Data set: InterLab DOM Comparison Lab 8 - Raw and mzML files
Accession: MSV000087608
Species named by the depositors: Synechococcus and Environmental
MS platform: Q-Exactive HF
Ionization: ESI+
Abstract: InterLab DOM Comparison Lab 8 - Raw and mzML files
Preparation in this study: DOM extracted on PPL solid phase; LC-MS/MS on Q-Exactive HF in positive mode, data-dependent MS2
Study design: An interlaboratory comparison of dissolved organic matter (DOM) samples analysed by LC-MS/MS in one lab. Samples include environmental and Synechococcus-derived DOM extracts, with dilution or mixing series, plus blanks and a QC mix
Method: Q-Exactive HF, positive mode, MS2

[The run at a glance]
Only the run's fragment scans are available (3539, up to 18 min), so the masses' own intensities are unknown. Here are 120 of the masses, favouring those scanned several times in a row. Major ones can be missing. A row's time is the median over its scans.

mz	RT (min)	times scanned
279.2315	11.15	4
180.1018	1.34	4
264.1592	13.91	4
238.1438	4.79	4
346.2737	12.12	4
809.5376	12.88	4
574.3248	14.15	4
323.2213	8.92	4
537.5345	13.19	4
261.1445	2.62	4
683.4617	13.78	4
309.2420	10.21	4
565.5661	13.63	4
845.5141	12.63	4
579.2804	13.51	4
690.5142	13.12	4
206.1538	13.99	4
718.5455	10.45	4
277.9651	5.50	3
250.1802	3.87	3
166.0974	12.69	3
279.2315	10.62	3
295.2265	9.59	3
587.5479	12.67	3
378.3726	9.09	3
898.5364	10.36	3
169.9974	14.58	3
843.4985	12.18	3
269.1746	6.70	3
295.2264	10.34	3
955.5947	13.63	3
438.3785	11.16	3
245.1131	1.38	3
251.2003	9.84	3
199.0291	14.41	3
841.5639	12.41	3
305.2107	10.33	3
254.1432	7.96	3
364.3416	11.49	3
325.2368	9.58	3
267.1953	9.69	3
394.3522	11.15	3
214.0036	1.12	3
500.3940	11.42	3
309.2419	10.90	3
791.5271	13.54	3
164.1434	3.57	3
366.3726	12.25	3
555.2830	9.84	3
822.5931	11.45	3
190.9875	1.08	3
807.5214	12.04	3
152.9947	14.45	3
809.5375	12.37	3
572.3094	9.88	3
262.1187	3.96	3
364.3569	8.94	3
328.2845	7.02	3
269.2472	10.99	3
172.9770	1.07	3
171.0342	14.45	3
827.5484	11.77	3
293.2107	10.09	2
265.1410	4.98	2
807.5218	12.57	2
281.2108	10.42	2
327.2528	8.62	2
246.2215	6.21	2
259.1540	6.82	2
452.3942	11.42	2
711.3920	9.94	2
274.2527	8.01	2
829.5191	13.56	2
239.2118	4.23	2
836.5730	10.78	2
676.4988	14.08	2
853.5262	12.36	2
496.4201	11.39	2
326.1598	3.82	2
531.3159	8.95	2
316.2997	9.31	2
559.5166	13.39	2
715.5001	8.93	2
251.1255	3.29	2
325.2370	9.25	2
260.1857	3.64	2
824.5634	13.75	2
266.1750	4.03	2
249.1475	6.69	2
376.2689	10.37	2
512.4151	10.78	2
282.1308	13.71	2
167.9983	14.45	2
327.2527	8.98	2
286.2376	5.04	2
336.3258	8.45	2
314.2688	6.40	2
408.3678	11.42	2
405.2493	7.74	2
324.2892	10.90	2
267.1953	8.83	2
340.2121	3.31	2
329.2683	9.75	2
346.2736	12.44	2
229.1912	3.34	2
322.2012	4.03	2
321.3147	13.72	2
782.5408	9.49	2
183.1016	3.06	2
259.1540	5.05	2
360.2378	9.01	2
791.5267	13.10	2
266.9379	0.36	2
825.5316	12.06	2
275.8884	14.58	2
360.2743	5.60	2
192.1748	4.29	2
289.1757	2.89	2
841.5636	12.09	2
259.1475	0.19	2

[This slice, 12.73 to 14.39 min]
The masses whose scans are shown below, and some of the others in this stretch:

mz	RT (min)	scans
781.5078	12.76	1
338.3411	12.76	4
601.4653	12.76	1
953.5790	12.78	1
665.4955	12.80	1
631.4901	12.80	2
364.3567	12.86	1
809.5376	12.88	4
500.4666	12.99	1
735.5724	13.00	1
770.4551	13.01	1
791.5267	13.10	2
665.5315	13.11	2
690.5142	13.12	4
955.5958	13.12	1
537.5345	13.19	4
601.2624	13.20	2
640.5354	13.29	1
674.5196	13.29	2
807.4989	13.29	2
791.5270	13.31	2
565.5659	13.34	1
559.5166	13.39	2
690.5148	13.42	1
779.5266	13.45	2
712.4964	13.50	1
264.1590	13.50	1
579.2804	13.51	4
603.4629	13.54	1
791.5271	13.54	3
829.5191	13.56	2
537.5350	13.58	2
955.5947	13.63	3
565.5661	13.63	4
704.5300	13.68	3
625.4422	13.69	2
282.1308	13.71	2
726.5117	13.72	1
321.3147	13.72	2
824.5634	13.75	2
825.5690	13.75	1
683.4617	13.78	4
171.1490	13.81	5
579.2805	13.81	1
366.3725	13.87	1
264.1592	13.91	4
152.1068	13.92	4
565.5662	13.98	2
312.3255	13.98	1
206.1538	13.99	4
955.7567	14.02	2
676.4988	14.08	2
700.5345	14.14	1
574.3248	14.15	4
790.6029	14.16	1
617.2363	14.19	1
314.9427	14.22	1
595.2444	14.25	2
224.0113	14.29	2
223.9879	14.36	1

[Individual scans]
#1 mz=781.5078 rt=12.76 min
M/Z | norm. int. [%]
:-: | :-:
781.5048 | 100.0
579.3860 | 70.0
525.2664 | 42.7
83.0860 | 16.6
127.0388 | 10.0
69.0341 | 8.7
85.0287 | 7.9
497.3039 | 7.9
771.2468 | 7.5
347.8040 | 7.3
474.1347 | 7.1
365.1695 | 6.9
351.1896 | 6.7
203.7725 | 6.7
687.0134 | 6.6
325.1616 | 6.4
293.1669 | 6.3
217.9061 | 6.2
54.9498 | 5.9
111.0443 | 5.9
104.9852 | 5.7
No formula scored well. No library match.

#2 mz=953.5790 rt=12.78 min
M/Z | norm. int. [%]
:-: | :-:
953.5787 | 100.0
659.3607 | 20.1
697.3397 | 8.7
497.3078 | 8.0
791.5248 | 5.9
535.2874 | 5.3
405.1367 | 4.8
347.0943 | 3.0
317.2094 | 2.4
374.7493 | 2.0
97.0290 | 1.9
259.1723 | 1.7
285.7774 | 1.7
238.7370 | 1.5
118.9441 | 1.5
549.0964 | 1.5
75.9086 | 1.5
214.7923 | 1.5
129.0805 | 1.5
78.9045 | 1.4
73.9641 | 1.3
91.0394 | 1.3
No formula scored well. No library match.

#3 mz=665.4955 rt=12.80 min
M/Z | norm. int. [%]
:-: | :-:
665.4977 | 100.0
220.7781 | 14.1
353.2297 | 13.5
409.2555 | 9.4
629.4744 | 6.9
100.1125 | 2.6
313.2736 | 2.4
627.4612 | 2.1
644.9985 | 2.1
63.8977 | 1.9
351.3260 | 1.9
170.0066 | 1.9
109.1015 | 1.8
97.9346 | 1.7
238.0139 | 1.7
No formula scored well. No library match.

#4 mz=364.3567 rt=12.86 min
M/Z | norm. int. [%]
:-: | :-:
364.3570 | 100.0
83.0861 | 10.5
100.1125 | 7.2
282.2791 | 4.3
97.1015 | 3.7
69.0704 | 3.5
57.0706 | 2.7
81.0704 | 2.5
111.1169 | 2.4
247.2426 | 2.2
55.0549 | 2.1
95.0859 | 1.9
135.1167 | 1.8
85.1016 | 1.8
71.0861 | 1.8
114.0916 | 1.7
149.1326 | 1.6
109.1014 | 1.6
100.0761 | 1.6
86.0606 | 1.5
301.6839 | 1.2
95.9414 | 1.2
Likely formula C24H45NO ([M+H]+, ion C24H46NO+). (p = 0.71).
Peak formulas, by exact mass:
- 55.0549: C4H7+
- 57.0706: C4H9+
- 69.0704: C5H9+
- 71.0861: C5H11+
- 81.0704: C6H9+
- 83.0861: C6H11+
- 85.1016: C6H13+
- 86.0606: C4H8NO+
- 95.0859: C7H11+
- 97.1015: C7H13+
- 100.0761: C5H10NO+
- 100.1125: C6H14N+
- 109.1014: C8H13+
- 111.1169: C8H15+
- 114.0916: C6H12NO+
- 135.1167: C10H15+
- 149.1326: C11H17+
- 247.2426: C18H31+ (loss of C6H15NO)
- 282.2791: C18H36NO+ (loss of C6H10)
- 364.3570: C24H46NO+ (precursor)

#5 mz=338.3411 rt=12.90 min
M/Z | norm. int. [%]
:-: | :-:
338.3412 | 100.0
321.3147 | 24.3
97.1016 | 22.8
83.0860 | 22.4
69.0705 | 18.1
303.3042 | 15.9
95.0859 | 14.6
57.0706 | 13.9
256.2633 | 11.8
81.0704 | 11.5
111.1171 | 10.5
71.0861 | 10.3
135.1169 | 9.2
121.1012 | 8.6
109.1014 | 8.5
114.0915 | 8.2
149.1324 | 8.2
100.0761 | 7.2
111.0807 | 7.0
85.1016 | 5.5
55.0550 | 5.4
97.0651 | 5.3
The ion is C22H44NO+. (p = 1.00). Class: Fatty Acyls.
Peak formulas, by exact mass:
- 55.0550: C4H7+
- 57.0706: C4H9+
- 69.0705: C5H9+
- 71.0861: C5H11+
- 81.0704: C6H9+
- 83.0860: C6H11+
- 85.1016: C6H13+
- 95.0859: C7H11+
- 97.0651: C6H9O+
- 97.1016: C7H13+
- 100.0761: C5H10NO+
- 109.1014: C8H13+
- 111.0807: C7H11O+
- 111.1171: C8H15+
- 114.0915: C6H12NO+
- 121.1012: C9H13+
- 135.1169: C10H15+
- 149.1324: C11H17+
- 256.2633: C16H34NO+ (loss of C6H10)
- 338.3412: C22H44NO+ (precursor)

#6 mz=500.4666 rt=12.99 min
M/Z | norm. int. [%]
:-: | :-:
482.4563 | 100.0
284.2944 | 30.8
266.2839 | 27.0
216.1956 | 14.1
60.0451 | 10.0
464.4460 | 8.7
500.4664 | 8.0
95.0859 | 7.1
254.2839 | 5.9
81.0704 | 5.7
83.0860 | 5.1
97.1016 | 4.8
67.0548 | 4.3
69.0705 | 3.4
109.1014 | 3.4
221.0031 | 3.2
The ion is C30H62NO4+. (p = 1.00). Class: Sphingolipids.
Peak formulas, by exact mass:
- 60.0451: C2H6NO+
- 67.0548: C5H7+
- 81.0704: C6H9+
- 83.0860: C6H11+
- 95.0859: C7H11+
- 97.1016: C7H13+
- 216.1956: C12H26NO2+
- 254.2839: C17H36N+
- 266.2839: C18H36N+
- 284.2944: C18H38NO+
- 464.4460: C30H58NO2+ (loss of 2 H2O)
- 482.4563: C30H60NO3+ (loss of H2O)
- 500.4664: C30H62NO4+ (precursor)

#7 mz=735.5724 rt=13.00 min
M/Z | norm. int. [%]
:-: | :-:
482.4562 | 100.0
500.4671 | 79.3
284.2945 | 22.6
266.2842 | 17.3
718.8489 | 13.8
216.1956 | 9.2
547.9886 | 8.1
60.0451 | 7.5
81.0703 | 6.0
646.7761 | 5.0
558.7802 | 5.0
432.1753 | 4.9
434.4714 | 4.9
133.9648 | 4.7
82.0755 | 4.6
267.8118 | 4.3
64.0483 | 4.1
Tentative formulas, best first: C39H79N2O10+, score 0.51. Under C39H79N2O10+: fragments: 500.4671 C30H62NO4+, 482.4562 C30H60NO3+, 284.2945 C18H38NO+, 266.2842 C18H36N+, 216.1956 C12H26NO2+, 81.0703 C6H9+, 60.0451 C2H6NO+. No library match.

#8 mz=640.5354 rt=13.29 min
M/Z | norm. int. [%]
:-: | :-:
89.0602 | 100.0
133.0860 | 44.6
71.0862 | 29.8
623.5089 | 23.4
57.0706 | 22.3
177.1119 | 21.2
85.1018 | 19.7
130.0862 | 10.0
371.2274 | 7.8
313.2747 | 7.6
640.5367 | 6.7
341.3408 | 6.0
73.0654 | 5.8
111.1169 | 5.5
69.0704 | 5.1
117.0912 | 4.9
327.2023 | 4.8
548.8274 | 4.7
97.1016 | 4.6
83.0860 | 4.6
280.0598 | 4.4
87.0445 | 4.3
[M+NH4]+ of C34H70O9; a weak lead is CCCCCCCCCCCCCCCCCCOCCOCCOCCOCCOCCOCCOCCOCCO or something close to it. (p = 0.60).
Peak formulas, by exact mass:
- 57.0706: C4H9+
- 69.0704: C5H9+
- 71.0862: C5H11+
- 73.0654: C4H9O+
- 83.0860: C6H11+
- 85.1018: C6H13+
- 87.0445: C4H7O2+
- 97.1016: C7H13+
- 111.1169: C8H15+
- 117.0912: C6H13O2+
- 313.2747: C19H37O3+
- 327.2023: C14H31O8+
- 371.2274: C16H35O9+
- 623.5089: C34H71O9+ (loss of NH3)
- 640.5367: C34H74NO9+ (precursor)

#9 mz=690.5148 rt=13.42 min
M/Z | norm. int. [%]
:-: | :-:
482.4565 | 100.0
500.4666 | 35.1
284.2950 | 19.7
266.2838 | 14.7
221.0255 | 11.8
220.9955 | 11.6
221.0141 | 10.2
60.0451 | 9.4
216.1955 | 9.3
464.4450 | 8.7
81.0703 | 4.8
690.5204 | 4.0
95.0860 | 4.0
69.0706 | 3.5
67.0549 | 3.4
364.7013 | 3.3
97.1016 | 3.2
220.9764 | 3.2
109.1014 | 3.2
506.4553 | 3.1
Probably HexCer 31:1;O4, C37H71NO10, as [M+H]+. (p = 0.78).
Peak formulas, by exact mass:
- 60.0451: C2H6NO+
- 81.0703: C6H9+
- 216.1955: C12H26NO2+
- 284.2950: C18H38NO+
- 482.4565: C30H60NO3+
- 690.5204: C37H72NO10+ (precursor)

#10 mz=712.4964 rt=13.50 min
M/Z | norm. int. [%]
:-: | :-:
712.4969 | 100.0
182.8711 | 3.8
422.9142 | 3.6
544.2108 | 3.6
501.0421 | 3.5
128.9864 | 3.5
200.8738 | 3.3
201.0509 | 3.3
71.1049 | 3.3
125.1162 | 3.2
Comes out with scan 9, and the two masses fit one molecule, C37H71NO10, as [M+H]+ there and [M+Na]+ here. So this ion is probably C37H71NNaO10+.

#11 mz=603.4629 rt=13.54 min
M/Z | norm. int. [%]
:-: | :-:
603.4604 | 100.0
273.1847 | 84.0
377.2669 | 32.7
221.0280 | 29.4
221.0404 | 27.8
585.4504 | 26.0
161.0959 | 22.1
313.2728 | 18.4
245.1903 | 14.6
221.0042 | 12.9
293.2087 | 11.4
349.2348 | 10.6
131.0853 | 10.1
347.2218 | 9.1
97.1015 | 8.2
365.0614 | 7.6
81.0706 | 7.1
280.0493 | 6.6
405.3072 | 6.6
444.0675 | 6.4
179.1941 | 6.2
Best ion formula, uncertain: C37H63O6+. A better scan would help confirm this.

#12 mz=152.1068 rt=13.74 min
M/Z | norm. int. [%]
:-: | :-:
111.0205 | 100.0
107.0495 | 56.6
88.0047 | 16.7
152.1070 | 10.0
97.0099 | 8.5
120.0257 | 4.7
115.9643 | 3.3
Best ion formula, uncertain: C9H14NO+. Some main peaks are unassigned, so the spectrum may be mixed.

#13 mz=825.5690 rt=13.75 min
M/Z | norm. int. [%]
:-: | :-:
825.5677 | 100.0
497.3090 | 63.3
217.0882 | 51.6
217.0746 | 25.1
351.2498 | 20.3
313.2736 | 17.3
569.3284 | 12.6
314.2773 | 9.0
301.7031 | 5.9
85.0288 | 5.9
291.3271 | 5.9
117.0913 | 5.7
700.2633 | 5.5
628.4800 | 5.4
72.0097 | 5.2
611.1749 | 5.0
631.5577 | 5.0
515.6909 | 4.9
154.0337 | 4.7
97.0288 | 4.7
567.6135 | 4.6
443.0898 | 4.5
No formula scored well. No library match.

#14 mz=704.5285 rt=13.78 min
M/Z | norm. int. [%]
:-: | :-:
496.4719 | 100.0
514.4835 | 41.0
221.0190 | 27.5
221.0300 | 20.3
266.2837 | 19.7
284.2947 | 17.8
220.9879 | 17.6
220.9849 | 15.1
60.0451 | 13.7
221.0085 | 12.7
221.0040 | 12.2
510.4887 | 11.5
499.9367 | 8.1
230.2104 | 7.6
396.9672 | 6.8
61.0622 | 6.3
Likely formula C38H73NO10 ([M+H]+, ion C38H74NO10+). A better scan would help confirm this. (p = 0.80).
Peak formulas, by exact mass:
- 60.0451: C2H6NO+
- 221.0300: C7H9O8+
- 284.2947: C18H38NO+
- 496.4719: C31H62NO3+
- 510.4887: C32H64NO3+ (loss of C6H10O7)
- 514.4835: C31H64NO4+ (loss of C7H10O6)
Chance of each structure for C38H73NO10 [M+H]+:
- Alpha-Galactouronosylceramide II, CCCCCCCCCCCCCCCC(O)C(COC1OC(C(=O)O)C(O)C(O)C1O)NC(=O)C(O)CCCCCCCCCCCC, p=0.35
- other, p=0.65

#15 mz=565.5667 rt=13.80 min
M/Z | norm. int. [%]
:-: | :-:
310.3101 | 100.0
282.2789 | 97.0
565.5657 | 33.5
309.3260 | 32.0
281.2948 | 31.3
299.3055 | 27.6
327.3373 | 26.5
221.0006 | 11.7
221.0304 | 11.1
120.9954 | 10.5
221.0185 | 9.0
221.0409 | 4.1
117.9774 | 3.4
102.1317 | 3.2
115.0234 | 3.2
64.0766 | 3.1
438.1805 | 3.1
Likely N-[2-(hexadecanoylamino)ethyl]octadecanamide, CCCCCCCCCCCCCCCCCC(=O)NCCNC(=O)CCCCCCCCCCCCCCC or a close isomer (C36H72N2O2, [M+H]+). (p = 0.72).
Peak formulas, by exact mass:
- 281.2948: C18H37N2+
- 282.2789: C18H36NO+
- 299.3055: C18H39N2O+
- 310.3101: C20H40NO+
- 327.3373: C20H43N2O+
- 565.5657: C36H73N2O2+ (precursor)

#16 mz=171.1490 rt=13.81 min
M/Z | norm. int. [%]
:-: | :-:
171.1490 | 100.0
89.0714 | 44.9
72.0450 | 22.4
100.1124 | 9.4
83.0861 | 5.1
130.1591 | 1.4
Likely formula C9H18N2O ([M+H]+, ion C9H19N2O+). (p = 0.89).
Peak formulas, by exact mass:
- 72.0450: C3H6NO+ (loss of C6H13N)
- 83.0861: C6H11+ (loss of C3H8N2O)
- 89.0714: C3H9N2O+ (loss of C6H10)
- 100.1124: C6H14N+ (loss of C3H5NO)
- 171.1490: C9H19N2O+ (precursor)
Chance of each structure for C9H18N2O [M+H]+:
- 3-Cyclohexyl-1,1-dimethylurea, CN(C)C(=O)NC1CCCCC1, p=0.28
- other, p=0.72

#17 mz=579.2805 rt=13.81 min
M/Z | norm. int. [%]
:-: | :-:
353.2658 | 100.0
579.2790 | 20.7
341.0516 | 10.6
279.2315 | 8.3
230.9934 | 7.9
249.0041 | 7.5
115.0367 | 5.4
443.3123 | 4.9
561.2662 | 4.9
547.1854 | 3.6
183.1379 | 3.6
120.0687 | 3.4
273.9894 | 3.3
Probably SQMG 16:0, C25H48O11S, as [M+Na]+. (p = 0.70).
Peak formulas, by exact mass:
- 115.0367: C3H8NaO3+
- 279.2315: C18H31O2+
- 341.0516: C9H18NaO10S+
- 353.2658: C19H38NaO4+
- 579.2790: C25H48NaO11S+ (precursor)

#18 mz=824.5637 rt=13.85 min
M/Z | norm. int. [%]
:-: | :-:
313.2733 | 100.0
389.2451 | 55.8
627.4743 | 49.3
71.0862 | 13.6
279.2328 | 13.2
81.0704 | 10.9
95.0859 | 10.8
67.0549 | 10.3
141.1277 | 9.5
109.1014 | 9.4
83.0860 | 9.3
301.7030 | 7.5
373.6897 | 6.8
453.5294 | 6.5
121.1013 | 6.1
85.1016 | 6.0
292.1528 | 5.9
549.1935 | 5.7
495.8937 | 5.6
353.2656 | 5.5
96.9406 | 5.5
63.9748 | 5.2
No formula scored well. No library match.

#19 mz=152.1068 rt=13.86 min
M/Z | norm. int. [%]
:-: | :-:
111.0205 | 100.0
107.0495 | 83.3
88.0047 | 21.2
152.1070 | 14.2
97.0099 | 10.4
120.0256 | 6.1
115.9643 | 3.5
Best ion formula, uncertain: C9H14NO+. Some main peaks are unassigned, so the spectrum may be mixed.

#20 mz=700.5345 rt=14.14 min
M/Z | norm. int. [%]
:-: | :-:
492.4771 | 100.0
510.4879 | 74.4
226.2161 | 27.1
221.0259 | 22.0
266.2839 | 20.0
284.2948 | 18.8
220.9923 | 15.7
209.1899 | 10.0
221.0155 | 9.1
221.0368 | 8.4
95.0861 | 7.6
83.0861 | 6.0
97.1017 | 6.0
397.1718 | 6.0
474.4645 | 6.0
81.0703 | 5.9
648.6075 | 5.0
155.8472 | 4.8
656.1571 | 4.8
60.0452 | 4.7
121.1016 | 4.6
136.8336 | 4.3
No formula scored well. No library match.

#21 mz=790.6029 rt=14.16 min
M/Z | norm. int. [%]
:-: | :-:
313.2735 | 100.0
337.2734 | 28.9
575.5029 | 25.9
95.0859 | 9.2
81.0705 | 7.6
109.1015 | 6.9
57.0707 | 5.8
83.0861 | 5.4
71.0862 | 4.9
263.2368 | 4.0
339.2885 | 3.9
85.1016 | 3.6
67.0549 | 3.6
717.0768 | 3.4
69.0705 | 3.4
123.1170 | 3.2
No formula scored well. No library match.

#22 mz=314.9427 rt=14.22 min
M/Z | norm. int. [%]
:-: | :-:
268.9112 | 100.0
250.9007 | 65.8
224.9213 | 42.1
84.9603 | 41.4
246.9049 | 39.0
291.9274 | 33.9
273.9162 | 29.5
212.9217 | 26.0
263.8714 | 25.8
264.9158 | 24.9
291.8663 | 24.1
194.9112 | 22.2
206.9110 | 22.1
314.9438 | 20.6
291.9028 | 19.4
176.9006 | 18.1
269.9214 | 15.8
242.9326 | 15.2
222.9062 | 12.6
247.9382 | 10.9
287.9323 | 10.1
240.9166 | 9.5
Reads as inorganic or metal-containing ion. (p = 0.80)

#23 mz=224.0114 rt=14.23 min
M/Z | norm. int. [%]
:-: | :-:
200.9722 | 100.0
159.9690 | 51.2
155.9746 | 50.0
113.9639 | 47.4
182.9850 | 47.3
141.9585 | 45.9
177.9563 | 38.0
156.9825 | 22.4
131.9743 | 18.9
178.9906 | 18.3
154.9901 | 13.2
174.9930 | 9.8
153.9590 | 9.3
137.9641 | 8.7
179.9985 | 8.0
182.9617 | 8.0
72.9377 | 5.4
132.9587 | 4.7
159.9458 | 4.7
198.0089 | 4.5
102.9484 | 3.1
Reads as inorganic or metal-containing ion. (p = 0.80)

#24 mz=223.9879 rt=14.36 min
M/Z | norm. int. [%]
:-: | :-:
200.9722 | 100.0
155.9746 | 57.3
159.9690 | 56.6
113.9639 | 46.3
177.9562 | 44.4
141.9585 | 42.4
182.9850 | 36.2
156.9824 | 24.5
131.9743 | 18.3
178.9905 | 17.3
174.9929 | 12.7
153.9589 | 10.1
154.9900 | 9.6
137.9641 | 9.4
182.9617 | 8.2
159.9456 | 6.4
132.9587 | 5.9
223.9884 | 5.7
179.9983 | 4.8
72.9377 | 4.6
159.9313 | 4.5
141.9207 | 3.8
Reads as inorganic or metal-containing ion. (p = 0.80)

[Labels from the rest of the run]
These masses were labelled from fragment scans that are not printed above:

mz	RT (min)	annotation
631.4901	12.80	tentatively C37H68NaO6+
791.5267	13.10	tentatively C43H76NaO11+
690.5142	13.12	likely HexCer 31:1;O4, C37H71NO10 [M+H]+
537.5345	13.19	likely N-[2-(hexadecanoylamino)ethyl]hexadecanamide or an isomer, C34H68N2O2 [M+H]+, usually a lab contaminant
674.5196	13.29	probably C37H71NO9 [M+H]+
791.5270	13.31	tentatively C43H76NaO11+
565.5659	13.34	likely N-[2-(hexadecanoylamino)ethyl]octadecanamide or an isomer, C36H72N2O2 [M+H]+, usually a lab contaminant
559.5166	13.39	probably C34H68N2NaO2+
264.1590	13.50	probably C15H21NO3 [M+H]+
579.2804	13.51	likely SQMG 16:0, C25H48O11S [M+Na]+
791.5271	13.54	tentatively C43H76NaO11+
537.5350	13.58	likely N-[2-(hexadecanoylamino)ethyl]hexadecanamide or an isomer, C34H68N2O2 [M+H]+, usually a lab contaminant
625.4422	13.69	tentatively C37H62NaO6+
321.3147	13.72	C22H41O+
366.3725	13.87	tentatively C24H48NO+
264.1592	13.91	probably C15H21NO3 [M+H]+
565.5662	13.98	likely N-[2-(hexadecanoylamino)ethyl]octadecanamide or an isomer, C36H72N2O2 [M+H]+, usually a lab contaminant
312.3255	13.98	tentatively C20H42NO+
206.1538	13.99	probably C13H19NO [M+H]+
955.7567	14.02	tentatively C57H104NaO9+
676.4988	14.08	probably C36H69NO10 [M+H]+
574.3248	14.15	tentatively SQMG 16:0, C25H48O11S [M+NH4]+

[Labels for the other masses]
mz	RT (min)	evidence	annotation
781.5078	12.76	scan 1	unassigned
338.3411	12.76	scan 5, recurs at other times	C22H44NO+ (perhaps background, or a peak's tail)
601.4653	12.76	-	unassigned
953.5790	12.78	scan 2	unassigned
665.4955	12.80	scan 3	unassigned
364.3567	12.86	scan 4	probably C24H45NO [M+H]+
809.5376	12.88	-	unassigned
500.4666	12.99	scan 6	C30H62NO4+
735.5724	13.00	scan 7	unassigned
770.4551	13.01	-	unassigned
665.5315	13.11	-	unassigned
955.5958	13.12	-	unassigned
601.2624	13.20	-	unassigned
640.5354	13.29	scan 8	tentatively CCCCCCCCCCCCCCCCCCOCCOCCOCCOCCOCCOCCOCCOCCO or an isomer, C34H70O9 [M+NH4]+, usually a lab contaminant
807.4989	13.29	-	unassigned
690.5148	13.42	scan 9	likely HexCer 31:1;O4, C37H71NO10 [M+H]+
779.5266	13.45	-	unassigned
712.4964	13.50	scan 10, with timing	probably [M+Na]+ of the molecule that gives 690.5148 (likely HexCer 31:1;O4)
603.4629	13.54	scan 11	tentatively C37H63O6+
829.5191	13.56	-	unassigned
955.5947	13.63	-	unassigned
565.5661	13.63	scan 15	likely N-[2-(hexadecanoylamino)ethyl]octadecanamide or an isomer, C36H72N2O2 [M+H]+, usually a lab contaminant
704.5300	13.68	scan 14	probably C38H73NO10 [M+H]+
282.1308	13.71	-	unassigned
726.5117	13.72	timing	probably [M+Na]+ of the molecule that gives 704.5300 (C38H73NO10)
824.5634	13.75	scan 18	unassigned
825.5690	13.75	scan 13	unassigned
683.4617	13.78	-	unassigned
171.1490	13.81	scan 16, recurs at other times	probably C9H18N2O [M+H]+ (perhaps background, or a peak's tail)
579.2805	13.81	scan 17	likely SQMG 16:0, C25H48O11S [M+Na]+
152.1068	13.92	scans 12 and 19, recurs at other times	tentatively C9H14NO+ (the spectrum may be mixed) (perhaps background, or a peak's tail)
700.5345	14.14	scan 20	unassigned
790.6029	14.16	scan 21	unassigned
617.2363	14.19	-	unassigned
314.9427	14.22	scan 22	probably an inorganic or metal-containing ion
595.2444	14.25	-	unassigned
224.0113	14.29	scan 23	probably an inorganic or metal-containing ion
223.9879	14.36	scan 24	probably an inorganic or metal-containing ion

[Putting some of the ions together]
- At 13.42 min, 2 masses probably come from one molecule, likely HexCer 31:1;O4 (C37H71NO10): 690.5148 [M+H]+ and 712.4964 [M+Na]+.
- At 13.68 min, 2 masses probably come from one molecule, C38H73NO10: 704.5300 [M+H]+ and 726.5117 [M+Na]+.